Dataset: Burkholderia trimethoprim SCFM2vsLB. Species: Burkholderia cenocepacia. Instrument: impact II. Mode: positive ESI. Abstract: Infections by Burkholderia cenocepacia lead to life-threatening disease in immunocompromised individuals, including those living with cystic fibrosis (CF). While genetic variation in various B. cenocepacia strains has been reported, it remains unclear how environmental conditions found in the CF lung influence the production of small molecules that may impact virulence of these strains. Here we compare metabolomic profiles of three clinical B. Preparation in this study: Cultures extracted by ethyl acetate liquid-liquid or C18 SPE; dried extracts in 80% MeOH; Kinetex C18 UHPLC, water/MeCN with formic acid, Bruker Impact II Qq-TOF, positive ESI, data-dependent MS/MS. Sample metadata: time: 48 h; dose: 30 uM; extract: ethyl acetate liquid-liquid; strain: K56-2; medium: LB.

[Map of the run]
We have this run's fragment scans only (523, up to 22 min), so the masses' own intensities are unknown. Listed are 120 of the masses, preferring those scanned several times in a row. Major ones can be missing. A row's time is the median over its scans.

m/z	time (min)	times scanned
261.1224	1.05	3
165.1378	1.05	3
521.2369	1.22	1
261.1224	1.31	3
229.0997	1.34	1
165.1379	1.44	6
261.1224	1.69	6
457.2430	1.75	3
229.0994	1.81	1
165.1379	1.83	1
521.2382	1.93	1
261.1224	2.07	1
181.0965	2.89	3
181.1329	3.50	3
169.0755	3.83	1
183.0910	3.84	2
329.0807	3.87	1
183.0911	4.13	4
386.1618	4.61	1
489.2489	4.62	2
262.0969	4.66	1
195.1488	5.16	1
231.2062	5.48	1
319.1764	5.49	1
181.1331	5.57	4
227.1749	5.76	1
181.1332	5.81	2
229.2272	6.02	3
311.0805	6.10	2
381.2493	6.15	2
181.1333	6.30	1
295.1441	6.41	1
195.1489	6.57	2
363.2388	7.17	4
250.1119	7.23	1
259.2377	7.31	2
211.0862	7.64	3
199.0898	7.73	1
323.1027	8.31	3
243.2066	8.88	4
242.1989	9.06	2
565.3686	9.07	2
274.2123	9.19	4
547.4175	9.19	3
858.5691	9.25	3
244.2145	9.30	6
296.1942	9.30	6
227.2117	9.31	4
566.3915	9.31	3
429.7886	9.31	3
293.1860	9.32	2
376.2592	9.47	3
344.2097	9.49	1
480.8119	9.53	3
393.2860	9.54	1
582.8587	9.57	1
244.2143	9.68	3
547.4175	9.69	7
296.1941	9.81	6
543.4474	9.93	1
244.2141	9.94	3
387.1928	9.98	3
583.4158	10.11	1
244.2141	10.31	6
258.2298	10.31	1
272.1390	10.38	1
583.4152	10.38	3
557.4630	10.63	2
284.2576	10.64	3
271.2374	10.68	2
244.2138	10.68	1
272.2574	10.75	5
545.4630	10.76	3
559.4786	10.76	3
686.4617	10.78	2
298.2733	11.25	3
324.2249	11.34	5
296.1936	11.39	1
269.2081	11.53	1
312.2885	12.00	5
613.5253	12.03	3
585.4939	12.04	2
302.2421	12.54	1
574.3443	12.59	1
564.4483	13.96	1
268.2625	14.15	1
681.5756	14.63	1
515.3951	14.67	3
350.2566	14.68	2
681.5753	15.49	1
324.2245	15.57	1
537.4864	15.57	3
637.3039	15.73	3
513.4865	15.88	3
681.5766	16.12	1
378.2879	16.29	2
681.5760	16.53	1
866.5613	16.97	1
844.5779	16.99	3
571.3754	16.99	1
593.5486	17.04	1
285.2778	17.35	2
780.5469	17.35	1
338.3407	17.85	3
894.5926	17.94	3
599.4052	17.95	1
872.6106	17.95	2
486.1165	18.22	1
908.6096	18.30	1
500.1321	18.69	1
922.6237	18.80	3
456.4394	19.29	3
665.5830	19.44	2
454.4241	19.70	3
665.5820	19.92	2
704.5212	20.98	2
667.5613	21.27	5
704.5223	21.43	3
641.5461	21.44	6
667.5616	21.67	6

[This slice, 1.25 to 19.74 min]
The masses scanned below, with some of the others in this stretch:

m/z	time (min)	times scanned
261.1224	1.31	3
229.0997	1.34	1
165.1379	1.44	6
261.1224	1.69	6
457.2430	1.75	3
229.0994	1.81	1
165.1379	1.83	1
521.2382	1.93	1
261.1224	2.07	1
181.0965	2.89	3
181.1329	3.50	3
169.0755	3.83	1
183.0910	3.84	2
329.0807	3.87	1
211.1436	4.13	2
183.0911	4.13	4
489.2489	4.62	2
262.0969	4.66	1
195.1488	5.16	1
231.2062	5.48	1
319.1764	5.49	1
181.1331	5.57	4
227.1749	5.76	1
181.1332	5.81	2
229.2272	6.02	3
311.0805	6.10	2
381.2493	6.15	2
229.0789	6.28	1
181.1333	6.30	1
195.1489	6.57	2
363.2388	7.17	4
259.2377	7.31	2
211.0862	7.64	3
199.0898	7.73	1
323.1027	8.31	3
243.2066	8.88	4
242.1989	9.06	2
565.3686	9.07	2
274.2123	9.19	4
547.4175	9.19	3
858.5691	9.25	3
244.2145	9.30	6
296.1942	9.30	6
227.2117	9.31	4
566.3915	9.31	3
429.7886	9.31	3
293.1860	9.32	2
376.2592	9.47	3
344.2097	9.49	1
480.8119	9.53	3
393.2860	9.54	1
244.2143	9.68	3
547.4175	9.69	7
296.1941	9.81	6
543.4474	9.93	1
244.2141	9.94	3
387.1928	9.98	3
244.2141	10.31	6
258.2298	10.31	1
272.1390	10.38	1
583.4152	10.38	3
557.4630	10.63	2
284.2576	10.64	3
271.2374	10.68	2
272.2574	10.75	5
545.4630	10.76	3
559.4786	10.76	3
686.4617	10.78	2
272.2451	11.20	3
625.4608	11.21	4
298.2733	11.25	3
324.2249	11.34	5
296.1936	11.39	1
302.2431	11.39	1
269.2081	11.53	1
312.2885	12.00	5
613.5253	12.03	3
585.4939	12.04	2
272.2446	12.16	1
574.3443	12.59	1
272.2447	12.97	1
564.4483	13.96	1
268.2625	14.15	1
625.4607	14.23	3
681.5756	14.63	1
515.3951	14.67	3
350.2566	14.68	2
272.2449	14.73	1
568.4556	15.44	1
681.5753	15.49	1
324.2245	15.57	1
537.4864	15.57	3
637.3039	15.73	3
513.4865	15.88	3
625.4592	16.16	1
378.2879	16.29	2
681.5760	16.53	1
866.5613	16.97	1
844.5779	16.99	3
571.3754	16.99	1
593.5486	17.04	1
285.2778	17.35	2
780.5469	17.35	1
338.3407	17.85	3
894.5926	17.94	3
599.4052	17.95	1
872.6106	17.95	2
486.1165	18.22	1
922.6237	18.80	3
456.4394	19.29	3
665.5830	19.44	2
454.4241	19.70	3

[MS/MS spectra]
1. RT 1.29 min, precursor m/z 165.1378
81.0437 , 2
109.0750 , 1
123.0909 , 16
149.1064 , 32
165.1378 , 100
Ion C10H17N2+, likely [M+H]+ of C10H16N2; structure open.
Candidates for C10H16N2 [M+H]+, with the chance of each:
0.07 CC(C)c1cnc2n1CCCC2
0.05 3-propan-2-yl-4,5,6,7-tetrahydro-1H-indazole, CC(C)c1n[nH]c2c1CCCC2
0.03 2,5-Diisopropyl-pyrazine, CC(C)c1cnc(C(C)C)cn1
0.85 none of these
Fragment ions:
165.1378 C10H17N2+ (precursor)
149.1064 C9H13N2+ (loss of CH4)
123.0909 C7H11N2+ (loss of C3H6)
81.0437 C4H5N2+ (loss of C6H12)

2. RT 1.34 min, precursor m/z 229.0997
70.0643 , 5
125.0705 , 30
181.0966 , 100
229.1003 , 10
Ion C10H17N2O2S+, likely [M+H]+ of C10H16N2O2S; structure open.
Candidates for C10H16N2O2S [M+H]+, with the chance of each:
0.42 cyclo(methionylpropyl), CSCCC1NC(=O)C2CCCN2C1=O
0.58 none of these
Fragment ions:
229.1003 C10H17N2O2S+ (precursor)
181.0966 C9H13N2O2+ (loss of CH4S)
125.0705 C6H9N2O+
70.0643 C4H8N+

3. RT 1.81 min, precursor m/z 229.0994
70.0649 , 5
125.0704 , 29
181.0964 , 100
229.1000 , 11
Ion C10H17N2O2S+, likely [M+H]+ of C10H16N2O2S; structure open.
Candidates for C10H16N2O2S [M+H]+, with the chance of each:
0.42 cyclo(methionylpropyl), CSCCC1NC(=O)C2CCCN2C1=O
0.58 none of these
Fragment ions:
229.1000 C10H17N2O2S+ (precursor)
181.0964 C9H13N2O2+ (loss of CH4S)
125.0704 C6H9N2O+
70.0649 C4H8N+

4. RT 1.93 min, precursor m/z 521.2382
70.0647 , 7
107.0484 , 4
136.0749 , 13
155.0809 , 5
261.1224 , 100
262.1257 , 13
Ion formula C28H33N4O6+; adduct and structure open.
Fragment ions:
261.1224 C14H17N2O3+
155.0809 C7H11N2O2+
136.0749 C8H10NO+
70.0647 C4H8N+

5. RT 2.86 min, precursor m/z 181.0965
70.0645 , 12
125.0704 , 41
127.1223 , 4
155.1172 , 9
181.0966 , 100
Ion formula C9H13N2O2+; adduct and structure open.
Fragment ions:
181.0966 C9H13N2O2+ (precursor)
125.0704 C6H9N2O+ (loss of C3H4O)
70.0645 C4H8N+

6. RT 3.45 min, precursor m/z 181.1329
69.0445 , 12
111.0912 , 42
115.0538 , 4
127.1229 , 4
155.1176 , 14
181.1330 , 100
Ion C10H17N2O+, likely [M+H]+ of C10H16N2O; structure open.
Fragment ions:
181.1330 C10H17N2O+ (precursor)
155.1176 C8H15N2O+ (loss of C2H2)
127.1229 C7H15N2+ (loss of C3H2O)
111.0912 C6H11N2+ (loss of C4H6O)
69.0445 C3H5N2+

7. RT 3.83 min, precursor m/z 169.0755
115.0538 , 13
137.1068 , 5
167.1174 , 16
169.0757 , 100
Ion formula C11H9N2+; adduct and structure open.

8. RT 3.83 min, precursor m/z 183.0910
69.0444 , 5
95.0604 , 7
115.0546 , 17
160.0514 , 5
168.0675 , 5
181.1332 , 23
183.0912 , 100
Tentative composition C12H11N2+.
Candidates for C12H10N2 [M+H]+, with the chance of each:
0.41 Harman, Cc1nccc2c1[nH]c1ccccc12
0.59 none of these
Fragment ions:
183.0912 C12H11N2+ (precursor)
115.0546 C9H7+ (loss of C3H4N2)
95.0604 C5H7N2+ (loss of C7H4)
69.0444 C3H5N2+

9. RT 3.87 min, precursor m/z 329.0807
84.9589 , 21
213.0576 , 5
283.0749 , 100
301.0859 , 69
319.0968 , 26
Tentative formulas, best first: C15H19Cl2N2O2+ 0.40. Neutral losses: CO to 301.0859, CH2O2 to 283.0749.

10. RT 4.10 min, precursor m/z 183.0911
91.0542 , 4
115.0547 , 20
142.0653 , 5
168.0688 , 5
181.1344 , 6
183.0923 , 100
Tentatively Harman, Cc1nccc2c1[nH]c1ccccc12 (C12H10N2, [M+H]+).
Candidates for C12H10N2 [M+H]+, with the chance of each:
0.63 Harman, Cc1nccc2c1[nH]c1ccccc12
0.07 Marinoquinoline A, Cc1nc2ccccc2c2cc[nH]c12
0.30 none of these
Fragment ions:
183.0923 C12H11N2+ (precursor)
142.0653 C10H8N+ (loss of C2H3N)
115.0547 C9H7+ (loss of C3H4N2)
91.0542 C7H7+ (loss of C5H4N2)

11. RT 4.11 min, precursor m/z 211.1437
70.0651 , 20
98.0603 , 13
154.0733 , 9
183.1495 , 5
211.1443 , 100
[M+H]+ of C11H18N2O2; a weak lead is Cyclo(proline-leucine), CC(C)CC1NC(=O)C2CCCN2C1=O or something close to it.
Fragment ions:
211.1443 C11H19N2O2+ (precursor)
183.1495 C10H19N2O+ (loss of CO)
98.0603 C5H8NO+
70.0651 C4H8N+

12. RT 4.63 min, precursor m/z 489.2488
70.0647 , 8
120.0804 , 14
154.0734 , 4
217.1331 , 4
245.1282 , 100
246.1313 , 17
Ion formula C28H33N4O4+; adduct and structure open.
Fragment ions:
245.1282 C14H17N2O2+
217.1331 C13H17N2O+
120.0804 C8H10N+
70.0647 C4H8N+

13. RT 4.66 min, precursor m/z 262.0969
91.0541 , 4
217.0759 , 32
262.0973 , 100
Ion C16H12N3O+, likely [M+H]+ of C16H11N3O; structure open.
Fragment ions:
262.0973 C16H12N3O+ (precursor)
217.0759 C15H9N2+ (loss of CH3NO)
91.0541 C7H7+

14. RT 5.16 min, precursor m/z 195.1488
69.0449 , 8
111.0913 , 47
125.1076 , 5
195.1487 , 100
Ion formula C11H19N2O+; adduct and structure open.
Fragment ions:
195.1487 C11H19N2O+ (precursor)
125.1076 C7H13N2+ (loss of C4H6O)
111.0913 C6H11N2+ (loss of C5H8O)
69.0449 C3H5N2+

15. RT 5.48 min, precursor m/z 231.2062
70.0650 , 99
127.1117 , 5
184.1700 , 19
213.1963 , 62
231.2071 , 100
Ion C12H27N2O2+, likely [M+H]+ of C12H26N2O2; structure open.
Fragment ions:
231.2071 C12H27N2O2+ (precursor)
213.1963 C12H25N2O+ (loss of H2O)
184.1700 C11H22NO+ (loss of CH5NO)
127.1117 C8H15O+
70.0650 C4H8N+

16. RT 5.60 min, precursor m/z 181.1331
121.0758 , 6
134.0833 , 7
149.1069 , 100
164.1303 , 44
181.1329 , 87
Ion C10H17N2O+, likely [M+H]+ of C10H16N2O; structure open.
Candidates for C10H16N2O [M+H]+, with the chance of each:
0.36 1-oxido-2,5-di(propan-2-yl)pyrazin-1-ium, CC(C)c1c[n+]([O-])c(C(C)C)cn1
0.64 none of these
Fragment ions:
181.1329 C10H17N2O+ (precursor)
149.1069 C9H13N2+ (loss of CH4O)
121.0758 C7H9N2+ (loss of C3H8O)

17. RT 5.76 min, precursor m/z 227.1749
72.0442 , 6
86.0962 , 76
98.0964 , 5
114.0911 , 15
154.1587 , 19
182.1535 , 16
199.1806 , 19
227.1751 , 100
Ion formula C12H23N2O2+; adduct and structure open.
Fragment ions:
227.1751 C12H23N2O2+ (precursor)
199.1806 C11H23N2O+ (loss of CO)
182.1535 C11H20NO+ (loss of CH3NO)
154.1587 C10H20N+ (loss of C2H3NO2)
114.0911 C6H12NO+
98.0964 C6H12N+
86.0962 C5H12N+
72.0442 C3H6NO+

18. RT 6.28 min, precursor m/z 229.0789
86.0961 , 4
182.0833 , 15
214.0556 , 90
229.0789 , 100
Ion C13H13N2S+, likely [M+H]+ of C13H12N2S; structure open.
Candidates for C13H12N2S [M+H]+, with the chance of each:
0.12 1-methyl-4-methylthio-beta-carboline, CSc1cnc(C)c2[nH]c3ccccc3c12
0.07 10-methyl-3-phenothiazinamine, CN1c2ccccc2Sc2cc(N)ccc21
0.81 none of these

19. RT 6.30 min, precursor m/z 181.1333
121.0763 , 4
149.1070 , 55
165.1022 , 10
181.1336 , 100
Ion C10H17N2O+, likely [M+H]+ of C10H16N2O; structure open.
Fragment ions:
181.1336 C10H17N2O+ (precursor)
165.1022 C9H13N2O+ (loss of CH4)
149.1070 C9H13N2+ (loss of CH4O)
121.0763 C7H9N2+ (loss of C3H8O)

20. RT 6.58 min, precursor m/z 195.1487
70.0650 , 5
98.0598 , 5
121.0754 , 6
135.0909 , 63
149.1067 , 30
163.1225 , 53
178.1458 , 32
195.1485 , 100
Ion formula C11H19N2O+; adduct and structure open.
Fragment ions:
195.1485 C11H19N2O+ (precursor)
163.1225 C10H15N2+ (loss of CH4O)
149.1067 C9H13N2+ (loss of C2H6O)
135.0909 C8H11N2+ (loss of C3H8O)
121.0754 C7H9N2+ (loss of C4H10O)
98.0598 C5H8NO+ (loss of C6H11N)
70.0650 C4H8N+

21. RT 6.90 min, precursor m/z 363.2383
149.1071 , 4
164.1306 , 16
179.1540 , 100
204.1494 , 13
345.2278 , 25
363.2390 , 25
Tentative formulas, best first: C19H31N4O3+ 0.78. Top candidate: [M+H]+ of C19H30N4O3. Assuming C19H31N4O3+: assigned ions: 345.2278 C19H29N4O2+, 204.1494 C12H18N3+, 179.1540 C11H19N2+. Neutral losses: H2O to 345.2278.

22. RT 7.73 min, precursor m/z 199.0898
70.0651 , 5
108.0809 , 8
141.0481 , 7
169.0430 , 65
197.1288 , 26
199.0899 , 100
Tentative composition C9H15N2OS+. The call may need more than this one scan.
Fragment ions:
199.0899 C9H15N2OS+ (precursor)
169.0430 C7H9N2OS+ (loss of C2H6)
141.0481 C6H9N2S+ (loss of C3H6O)
108.0809 C7H10N+ (loss of C2H5NOS)
70.0651 C4H8N+

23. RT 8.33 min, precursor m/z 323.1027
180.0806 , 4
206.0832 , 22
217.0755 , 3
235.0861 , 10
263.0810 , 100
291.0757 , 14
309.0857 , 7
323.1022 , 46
Tentatively COC(=O)c1cc2c([nH]c3ccccc32)c(-c2ccc(CO)o2)n1 (C18H14N2O4, [M+H]+).
Candidates for C18H14N2O4 [M+H]+, with the chance of each:
0.62 COC(=O)c1cc2c([nH]c3ccccc32)c(-c2ccc(CO)o2)n1
0.38 none of these
Fragment ions:
323.1022 C18H15N2O4+ (precursor)
309.0857 C17H13N2O4+ (loss of CH2)
291.0757 C17H11N2O3+ (loss of CH4O)
263.0810 C16H11N2O2+ (loss of C2H4O2)
235.0861 C15H11N2O+ (loss of C3H4O3)
180.0806 C13H10N+

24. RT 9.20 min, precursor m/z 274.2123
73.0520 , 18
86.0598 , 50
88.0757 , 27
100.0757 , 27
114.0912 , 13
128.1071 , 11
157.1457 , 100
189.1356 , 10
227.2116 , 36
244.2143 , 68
Fragin, C13H27N3O3, [M+H]+, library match (level 2). SMILES CCCCCCCC(=O)NCC(C(C)C)[N+]([O-])=NO.
Fragment ions:
128.1071 C7H14NO+
114.0912 C6H12NO+
100.0757 C5H10NO+
88.0757 C4H10NO+
86.0598 C4H8NO+

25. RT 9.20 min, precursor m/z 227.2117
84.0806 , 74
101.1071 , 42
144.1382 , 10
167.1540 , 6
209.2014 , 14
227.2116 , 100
Ion formula C13H27N2O+; adduct and structure open.
Fragment ions:
227.2116 C13H27N2O+ (precursor)
209.2014 C13H25N2+ (loss of H2O)
167.1540 C10H19N2+ (loss of C3H8O)
144.1382 C8H18NO+ (loss of C5H9N)
101.1071 C5H13N2+
84.0806 C5H10N+

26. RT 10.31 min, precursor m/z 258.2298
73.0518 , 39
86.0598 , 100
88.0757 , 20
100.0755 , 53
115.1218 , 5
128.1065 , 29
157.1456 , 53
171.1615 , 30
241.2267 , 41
Tentative formulas, best first: C12H28N5O+ 0.16. Low-mass fragments fit 115.1218 C6H15N2+.

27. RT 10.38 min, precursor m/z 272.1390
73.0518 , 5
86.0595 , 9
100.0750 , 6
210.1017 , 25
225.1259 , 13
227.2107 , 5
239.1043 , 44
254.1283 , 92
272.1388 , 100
Ion C15H18N3O2+, likely [M+H]+ of C15H17N3O2; structure open.
Fragment ions:
272.1388 C15H18N3O2+ (precursor)
254.1283 C15H16N3O+ (loss of H2O)
210.1017 C13H12N3+ (loss of C2H6O2)
100.0750 C5H10NO+
86.0595 C4H8NO+

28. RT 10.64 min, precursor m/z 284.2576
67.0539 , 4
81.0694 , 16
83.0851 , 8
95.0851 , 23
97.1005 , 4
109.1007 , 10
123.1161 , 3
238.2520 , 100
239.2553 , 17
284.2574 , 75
Ion C17H34NO2+, likely [M+H]+ of C17H33NO2; structure open.
Candidates for C17H33NO2 [M+H]+, with the chance of each:
0.09 CCCCCCCCCCCC1CCCC(C(=O)O)N1 (in silico)
0.08 CCCCCCC=CCCCCCCCC(N)C(=O)O (in silico)
0.08 5-dodecylpyrrolidine-2-carboxylic acid, CCCCCCCCCCCCC1CCC(C(=O)O)N1
0.75 none of these
Fragment ions:
284.2574 C17H34NO2+ (precursor)
238.2520 C16H32N+ (loss of CH2O2)
109.1007 C8H13+
97.1005 C7H13+
95.0851 C7H11+
83.0851 C6H11+
81.0694 C6H9+
67.0539 C5H7+

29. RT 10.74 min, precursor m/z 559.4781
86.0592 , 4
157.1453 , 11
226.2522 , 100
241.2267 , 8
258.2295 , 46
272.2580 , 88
Tentative formulas, best first: C35H63N2O3+ 0.10.

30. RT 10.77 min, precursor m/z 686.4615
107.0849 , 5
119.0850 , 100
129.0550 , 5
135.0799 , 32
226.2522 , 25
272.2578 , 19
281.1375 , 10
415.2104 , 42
Tentative formulas, best first: C40H64NO8+ 0.16.

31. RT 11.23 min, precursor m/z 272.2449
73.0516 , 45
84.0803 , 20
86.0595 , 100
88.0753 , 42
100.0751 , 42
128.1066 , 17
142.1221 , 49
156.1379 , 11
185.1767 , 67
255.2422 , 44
No annotation.

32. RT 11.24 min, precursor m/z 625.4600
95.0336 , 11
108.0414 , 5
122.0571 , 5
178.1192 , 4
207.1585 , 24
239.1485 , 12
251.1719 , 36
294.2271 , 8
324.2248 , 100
Tentative composition C30H62N6NaO6+.

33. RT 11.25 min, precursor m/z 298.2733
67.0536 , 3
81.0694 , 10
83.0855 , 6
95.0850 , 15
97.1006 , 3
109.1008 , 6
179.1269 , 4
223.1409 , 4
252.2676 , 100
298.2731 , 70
Ion C18H36NO2+, likely [M+H]+ of C18H35NO2; structure open.
Candidates for C18H35NO2 [M+H]+, with the chance of each:
0.41 2-aminooctadec-9-enoic acid, CCCCCCCCC=CCCCCCCC(N)C(=O)O
0.06 6-dodecylpiperidine-2-carboxylic acid, CCCCCCCCCCCCC1CCCC(C(=O)O)N1
0.53 none of these
Fragment ions:
298.2731 C18H36NO2+ (precursor)
252.2676 C17H34N+ (loss of CH2O2)
109.1008 C8H13+
95.0850 C7H11+
83.0855 C6H11+
81.0694 C6H9+

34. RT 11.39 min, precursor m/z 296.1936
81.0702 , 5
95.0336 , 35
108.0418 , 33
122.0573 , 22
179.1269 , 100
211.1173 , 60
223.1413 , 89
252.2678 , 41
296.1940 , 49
Tentative composition C13H27N3NaO3+.
Candidates for C13H27N3O3 [M+Na]+, with the chance of each:
0.12 N-[(2S)-2-[hydroxy(nitroso)amino]-3-methylbutyl]octanamide, CCCCCCCC(=O)NCC(C(C)C)N(O)N=O
0.88 none of these
Fragment ions:
296.1940 C13H27N3NaO3+ (precursor)
223.1413 C10H20N2NaO2+ (loss of C3H7NO)
81.0702 C6H9+

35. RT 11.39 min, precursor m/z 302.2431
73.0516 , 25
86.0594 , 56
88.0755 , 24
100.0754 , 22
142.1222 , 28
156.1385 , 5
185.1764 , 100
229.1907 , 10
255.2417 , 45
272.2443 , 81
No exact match. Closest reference: Fragin, CCCCCCCC(=O)NCC(C(C)C)[N+]([O-])=NO ([M+H]+ 274.2125), shifted by +28.0313 (+C2H4). That gives C15H31N3O3 ([M+H]+). Probably C2H4 more (chain two carbons longer, or two methyls); the site is not known. The scaffold is a hypothesis.
Fragment ions:
229.1907 C12H25N2O2+ (loss of C3H7NO)
156.1385 C9H18NO+
142.1222 C8H16NO+
100.0754 C5H10NO+
88.0755 C4H10NO+
86.0594 C4H8NO+

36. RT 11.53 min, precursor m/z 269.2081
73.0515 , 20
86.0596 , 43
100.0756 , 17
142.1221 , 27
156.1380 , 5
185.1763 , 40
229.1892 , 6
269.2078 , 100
Unassigned.

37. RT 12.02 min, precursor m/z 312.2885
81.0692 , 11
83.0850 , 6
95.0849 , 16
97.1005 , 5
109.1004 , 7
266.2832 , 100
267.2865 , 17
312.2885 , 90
Ion formula C19H38NO2+; adduct and structure open.
Fragment ions:
312.2885 C19H38NO2+ (precursor)
266.2832 C18H36N+ (loss of CH2O2)
109.1004 C8H13+
97.1005 C7H13+
95.0849 C7H11+
83.0850 C6H11+
81.0692 C6H9+

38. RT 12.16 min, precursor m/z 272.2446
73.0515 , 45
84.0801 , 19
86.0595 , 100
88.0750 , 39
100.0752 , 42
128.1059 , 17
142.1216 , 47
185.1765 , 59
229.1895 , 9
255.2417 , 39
Unknown.

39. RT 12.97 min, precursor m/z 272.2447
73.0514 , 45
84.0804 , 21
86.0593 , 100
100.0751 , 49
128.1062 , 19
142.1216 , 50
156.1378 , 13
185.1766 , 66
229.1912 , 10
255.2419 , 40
Not annotated.

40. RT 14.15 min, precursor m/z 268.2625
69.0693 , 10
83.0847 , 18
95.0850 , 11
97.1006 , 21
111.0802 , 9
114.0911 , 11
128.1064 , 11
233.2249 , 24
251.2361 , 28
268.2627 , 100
Tentative composition C17H34NO+.
Fragment ions:
268.2627 C17H34NO+ (precursor)
251.2361 C17H31O+ (loss of NH3)
233.2249 C17H29+ (loss of H2O + NH3)
128.1064 C7H14NO+
114.0911 C6H12NO+
111.0802 C7H11O+
97.1006 C7H13+
95.0850 C7H11+
83.0847 C6H11+
69.0693 C5H9+

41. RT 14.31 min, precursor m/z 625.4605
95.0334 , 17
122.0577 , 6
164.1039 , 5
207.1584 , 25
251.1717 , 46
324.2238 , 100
Tentative composition C30H62N6NaO6+.

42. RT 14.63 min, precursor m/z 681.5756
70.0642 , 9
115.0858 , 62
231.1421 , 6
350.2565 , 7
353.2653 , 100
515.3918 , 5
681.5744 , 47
[M+H]+ of C40H76N2O6; a weak lead is CCCCCCCCCCCCCC(CC(=O)NC(CCCN)C(=O)O)OC(=O)C(O)CCCCCCCCC1CC1CCCCCC or something close to it.
Candidates for C40H76N2O6 [M+H]+, with the chance of each:
0.32 CCCCCCCCCCCCCC(CC(=O)NC(CCCN)C(=O)O)OC(=O)C(O)CCCCCCCCC1CC1CCCCCC
0.32 CCCCCCCCCCCCCC(CC(=O)NC(CCCN)C(=O)O)OC(=O)CC(O)CCCCCCCC1CC1CCCCCC
0.36 none of these
Fragment ions:
681.5744 C40H77N2O6+ (precursor)
115.0858 C5H11N2O+
70.0642 C4H8N+

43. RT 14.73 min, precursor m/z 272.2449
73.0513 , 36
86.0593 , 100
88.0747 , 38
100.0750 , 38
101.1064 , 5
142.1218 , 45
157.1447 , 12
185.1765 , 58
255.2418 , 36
Tentative formulas, best first: C13H30N5O+ 0.11. Low-mass fragments fit 101.1064 C5H13N2+.

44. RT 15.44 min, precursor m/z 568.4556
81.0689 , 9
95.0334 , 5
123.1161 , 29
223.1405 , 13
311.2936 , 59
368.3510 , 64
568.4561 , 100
Ion C33H62NO6+, likely [M+H]+ of C33H61NO6; structure open.
Candidates for C33H61NO6 [M+H]+, with the chance of each:
0.22 CCCCCCCCCCCCCCCCCC(=O)OCCN1C(C)(C)CC(OC(=O)CCC(=O)O)CC1(C)C (in silico)
0.78 none of these
Fragment ions:
568.4561 C33H62NO6+ (precursor)
368.3510 C23H46NO2+
311.2936 C20H39O2+
123.1161 C9H15+
95.0334 C2H7O4+
81.0689 C6H9+

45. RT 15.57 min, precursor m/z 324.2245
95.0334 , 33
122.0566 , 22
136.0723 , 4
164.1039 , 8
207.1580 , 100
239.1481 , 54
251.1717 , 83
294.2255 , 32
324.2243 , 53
Tentative formulas, best first: C12H30N5O5+ 0.24. Low-mass fragments fit 95.0334 C3H3N4+.

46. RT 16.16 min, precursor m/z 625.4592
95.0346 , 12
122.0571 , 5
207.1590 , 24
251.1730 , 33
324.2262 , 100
Tentative composition C30H62N6NaO6+.

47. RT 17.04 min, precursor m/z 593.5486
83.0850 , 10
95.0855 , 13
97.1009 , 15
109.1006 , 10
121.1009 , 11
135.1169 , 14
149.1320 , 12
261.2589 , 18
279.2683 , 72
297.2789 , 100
Ion formula C38H73O4+; adduct and structure open.
Fragment ions:
297.2789 C19H37O2+
279.2683 C19H35O+
261.2589 C19H33+
149.1320 C11H17+
135.1169 C10H15+
121.1009 C9H13+
109.1006 C8H13+
97.1009 C7H13+
95.0855 C7H11+
83.0850 C6H11+

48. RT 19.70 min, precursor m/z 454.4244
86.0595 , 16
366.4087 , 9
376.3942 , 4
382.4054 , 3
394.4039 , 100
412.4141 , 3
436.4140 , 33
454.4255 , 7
Ion C28H56NO3+, likely [M+H]+ of C28H55NO3; structure open.
Candidates for C28H55NO3 [M+H]+, with the chance of each:
0.12 CCCCCCCCCCCCCCCCCCCCCCCC(=O)C(CO)NC(C)=O (in silico)
0.88 none of these
Fragment ions:
454.4255 C28H56NO3+ (precursor)
436.4140 C28H54NO2+ (loss of H2O)
394.4039 C26H52NO+ (loss of C2H4O2)
376.3942 C26H50N+ (loss of C2H6O3)
366.4087 C25H52N+ (loss of C3H4O3)
86.0595 C4H8NO+

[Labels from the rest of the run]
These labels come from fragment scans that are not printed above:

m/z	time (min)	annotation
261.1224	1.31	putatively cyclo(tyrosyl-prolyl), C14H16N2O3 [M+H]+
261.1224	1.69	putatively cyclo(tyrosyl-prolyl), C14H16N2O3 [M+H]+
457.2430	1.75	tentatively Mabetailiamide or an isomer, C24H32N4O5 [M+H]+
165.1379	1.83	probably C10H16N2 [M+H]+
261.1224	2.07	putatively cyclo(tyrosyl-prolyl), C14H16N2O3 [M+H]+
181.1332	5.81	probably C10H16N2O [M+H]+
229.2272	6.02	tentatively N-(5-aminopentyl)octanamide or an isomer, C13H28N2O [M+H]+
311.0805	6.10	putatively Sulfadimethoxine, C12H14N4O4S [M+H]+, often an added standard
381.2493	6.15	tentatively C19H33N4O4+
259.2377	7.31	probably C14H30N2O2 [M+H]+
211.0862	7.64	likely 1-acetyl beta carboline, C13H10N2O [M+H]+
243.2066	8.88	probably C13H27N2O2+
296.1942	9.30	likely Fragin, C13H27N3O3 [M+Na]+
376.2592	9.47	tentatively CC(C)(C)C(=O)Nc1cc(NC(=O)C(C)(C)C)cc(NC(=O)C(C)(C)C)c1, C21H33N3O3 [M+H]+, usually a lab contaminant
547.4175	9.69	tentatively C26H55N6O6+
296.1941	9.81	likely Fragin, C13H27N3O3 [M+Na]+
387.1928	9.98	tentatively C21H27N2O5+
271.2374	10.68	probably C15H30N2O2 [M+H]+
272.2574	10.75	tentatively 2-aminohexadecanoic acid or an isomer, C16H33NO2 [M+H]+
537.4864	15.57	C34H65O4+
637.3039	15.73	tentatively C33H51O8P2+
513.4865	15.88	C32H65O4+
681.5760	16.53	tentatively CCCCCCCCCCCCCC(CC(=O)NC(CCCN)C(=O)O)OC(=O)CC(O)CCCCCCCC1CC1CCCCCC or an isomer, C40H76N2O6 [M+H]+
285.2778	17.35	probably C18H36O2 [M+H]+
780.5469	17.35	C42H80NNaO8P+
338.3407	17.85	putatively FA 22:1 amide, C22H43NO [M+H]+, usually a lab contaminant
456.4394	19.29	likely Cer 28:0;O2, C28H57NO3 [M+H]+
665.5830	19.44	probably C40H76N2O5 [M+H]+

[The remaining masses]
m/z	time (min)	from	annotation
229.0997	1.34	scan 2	probably C10H16N2O2S [M+H]+
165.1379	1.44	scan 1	probably C10H16N2 [M+H]+
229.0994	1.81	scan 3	probably C10H16N2O2S [M+H]+
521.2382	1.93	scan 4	C28H33N4O6+
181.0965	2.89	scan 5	C9H13N2O2+
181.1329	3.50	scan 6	probably C10H16N2O [M+H]+
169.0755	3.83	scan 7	probably C11H9N2+
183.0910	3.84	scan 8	tentatively C12H11N2+
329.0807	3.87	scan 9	unlabelled
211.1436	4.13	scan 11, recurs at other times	tentatively Cyclo(proline-leucine) or an isomer, C11H18N2O2 [M+H]+ (perhaps background, or a peak's tail)
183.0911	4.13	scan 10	tentatively Harman, C12H10N2 [M+H]+
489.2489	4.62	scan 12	C28H33N4O4+
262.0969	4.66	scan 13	probably C16H11N3O [M+H]+
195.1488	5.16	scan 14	C11H19N2O+
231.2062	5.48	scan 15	probably C12H26N2O2 [M+H]+
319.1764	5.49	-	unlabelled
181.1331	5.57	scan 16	probably C10H16N2O [M+H]+
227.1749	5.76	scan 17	C12H23N2O2+
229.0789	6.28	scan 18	probably C13H12N2S [M+H]+
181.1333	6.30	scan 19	probably C10H16N2O [M+H]+
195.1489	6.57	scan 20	C11H19N2O+
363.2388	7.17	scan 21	unlabelled
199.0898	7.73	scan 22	tentatively C9H15N2OS+
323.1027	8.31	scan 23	tentatively COC(=O)c1cc2c([nH]c3ccccc32)c(-c2ccc(CO)o2)n1, C18H14N2O4 [M+H]+
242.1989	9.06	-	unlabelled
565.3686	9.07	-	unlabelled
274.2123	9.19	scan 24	putatively Fragin, C13H27N3O3 [M+H]+
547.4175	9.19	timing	probably [2M+H]+ of the molecule that gives 274.2123 (putatively Fragin)
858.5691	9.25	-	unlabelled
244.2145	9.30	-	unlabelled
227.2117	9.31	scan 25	C13H27N2O+
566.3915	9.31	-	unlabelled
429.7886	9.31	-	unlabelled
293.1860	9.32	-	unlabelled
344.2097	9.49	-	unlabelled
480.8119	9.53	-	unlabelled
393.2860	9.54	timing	probably [M+NH4]+ of the molecule that gives 376.2592 (C21H33N3O3), usually a lab contaminant
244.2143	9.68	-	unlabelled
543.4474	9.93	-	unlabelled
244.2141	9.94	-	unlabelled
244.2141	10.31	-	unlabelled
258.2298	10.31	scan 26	unlabelled
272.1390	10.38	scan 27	probably C15H17N3O2 [M+H]+
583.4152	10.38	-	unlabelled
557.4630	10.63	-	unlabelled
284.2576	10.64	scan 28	probably C17H33NO2 [M+H]+
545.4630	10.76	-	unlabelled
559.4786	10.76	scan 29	unlabelled
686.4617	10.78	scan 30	unlabelled
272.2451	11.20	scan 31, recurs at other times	unlabelled (perhaps background, or a peak's tail)
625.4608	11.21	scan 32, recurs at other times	tentatively C30H62N6NaO6+ (perhaps background, or a peak's tail)
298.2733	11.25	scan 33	probably C18H35NO2 [M+H]+
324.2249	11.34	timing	probably [M+Na]+ of the molecule that gives 302.2431 (C15H31N3O3)
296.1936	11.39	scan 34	tentatively C13H27N3NaO3+
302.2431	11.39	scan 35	probably C15H31N3O3 [M+H]+
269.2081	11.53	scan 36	unlabelled
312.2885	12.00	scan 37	C19H38NO2+
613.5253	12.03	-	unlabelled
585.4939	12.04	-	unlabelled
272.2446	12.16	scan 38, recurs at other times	unlabelled (perhaps background, or a peak's tail)
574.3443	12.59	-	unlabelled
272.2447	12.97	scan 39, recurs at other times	unlabelled (perhaps background, or a peak's tail)
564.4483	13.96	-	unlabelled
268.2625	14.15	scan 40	tentatively C17H34NO+
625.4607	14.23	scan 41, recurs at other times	tentatively C30H62N6NaO6+ (perhaps background, or a peak's tail)
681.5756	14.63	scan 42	tentatively CCCCCCCCCCCCCC(CC(=O)NC(CCCN)C(=O)O)OC(=O)C(O)CCCCCCCCC1CC1CCCCCC or an isomer, C40H76N2O6 [M+H]+
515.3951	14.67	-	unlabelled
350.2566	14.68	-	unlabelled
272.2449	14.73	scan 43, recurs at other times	unlabelled (perhaps background, or a peak's tail)
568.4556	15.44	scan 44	probably C33H61NO6 [M+H]+
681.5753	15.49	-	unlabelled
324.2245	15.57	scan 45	unlabelled
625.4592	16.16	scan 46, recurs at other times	tentatively C30H62N6NaO6+ (perhaps background, or a peak's tail)
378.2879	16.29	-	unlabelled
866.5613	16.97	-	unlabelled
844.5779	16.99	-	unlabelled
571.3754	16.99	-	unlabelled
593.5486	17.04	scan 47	C38H73O4+
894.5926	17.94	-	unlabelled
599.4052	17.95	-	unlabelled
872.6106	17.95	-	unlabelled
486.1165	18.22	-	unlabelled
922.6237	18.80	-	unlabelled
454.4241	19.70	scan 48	probably C28H55NO3 [M+H]+

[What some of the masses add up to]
- At 9.19 min, 2 masses probably come from one molecule, putatively Fragin (C13H27N3O3): 274.2123 [M+H]+ and 547.4175 [2M+H]+.
- At 9.47 min, 2 masses probably come from one molecule, tentatively CC(C)(C)C(=O)Nc1cc(NC(=O)C(C)(C)C)cc(NC(=O)C(C)(C)C)c1 (C21H33N3O3), usually a lab contaminant: 376.2592 [M+H]+ and 393.2860 [M+NH4]+.
- At 11.39 min, 2 masses probably come from one molecule, C15H31N3O3: 302.2431 [M+H]+ and 324.2249 [M+Na]+.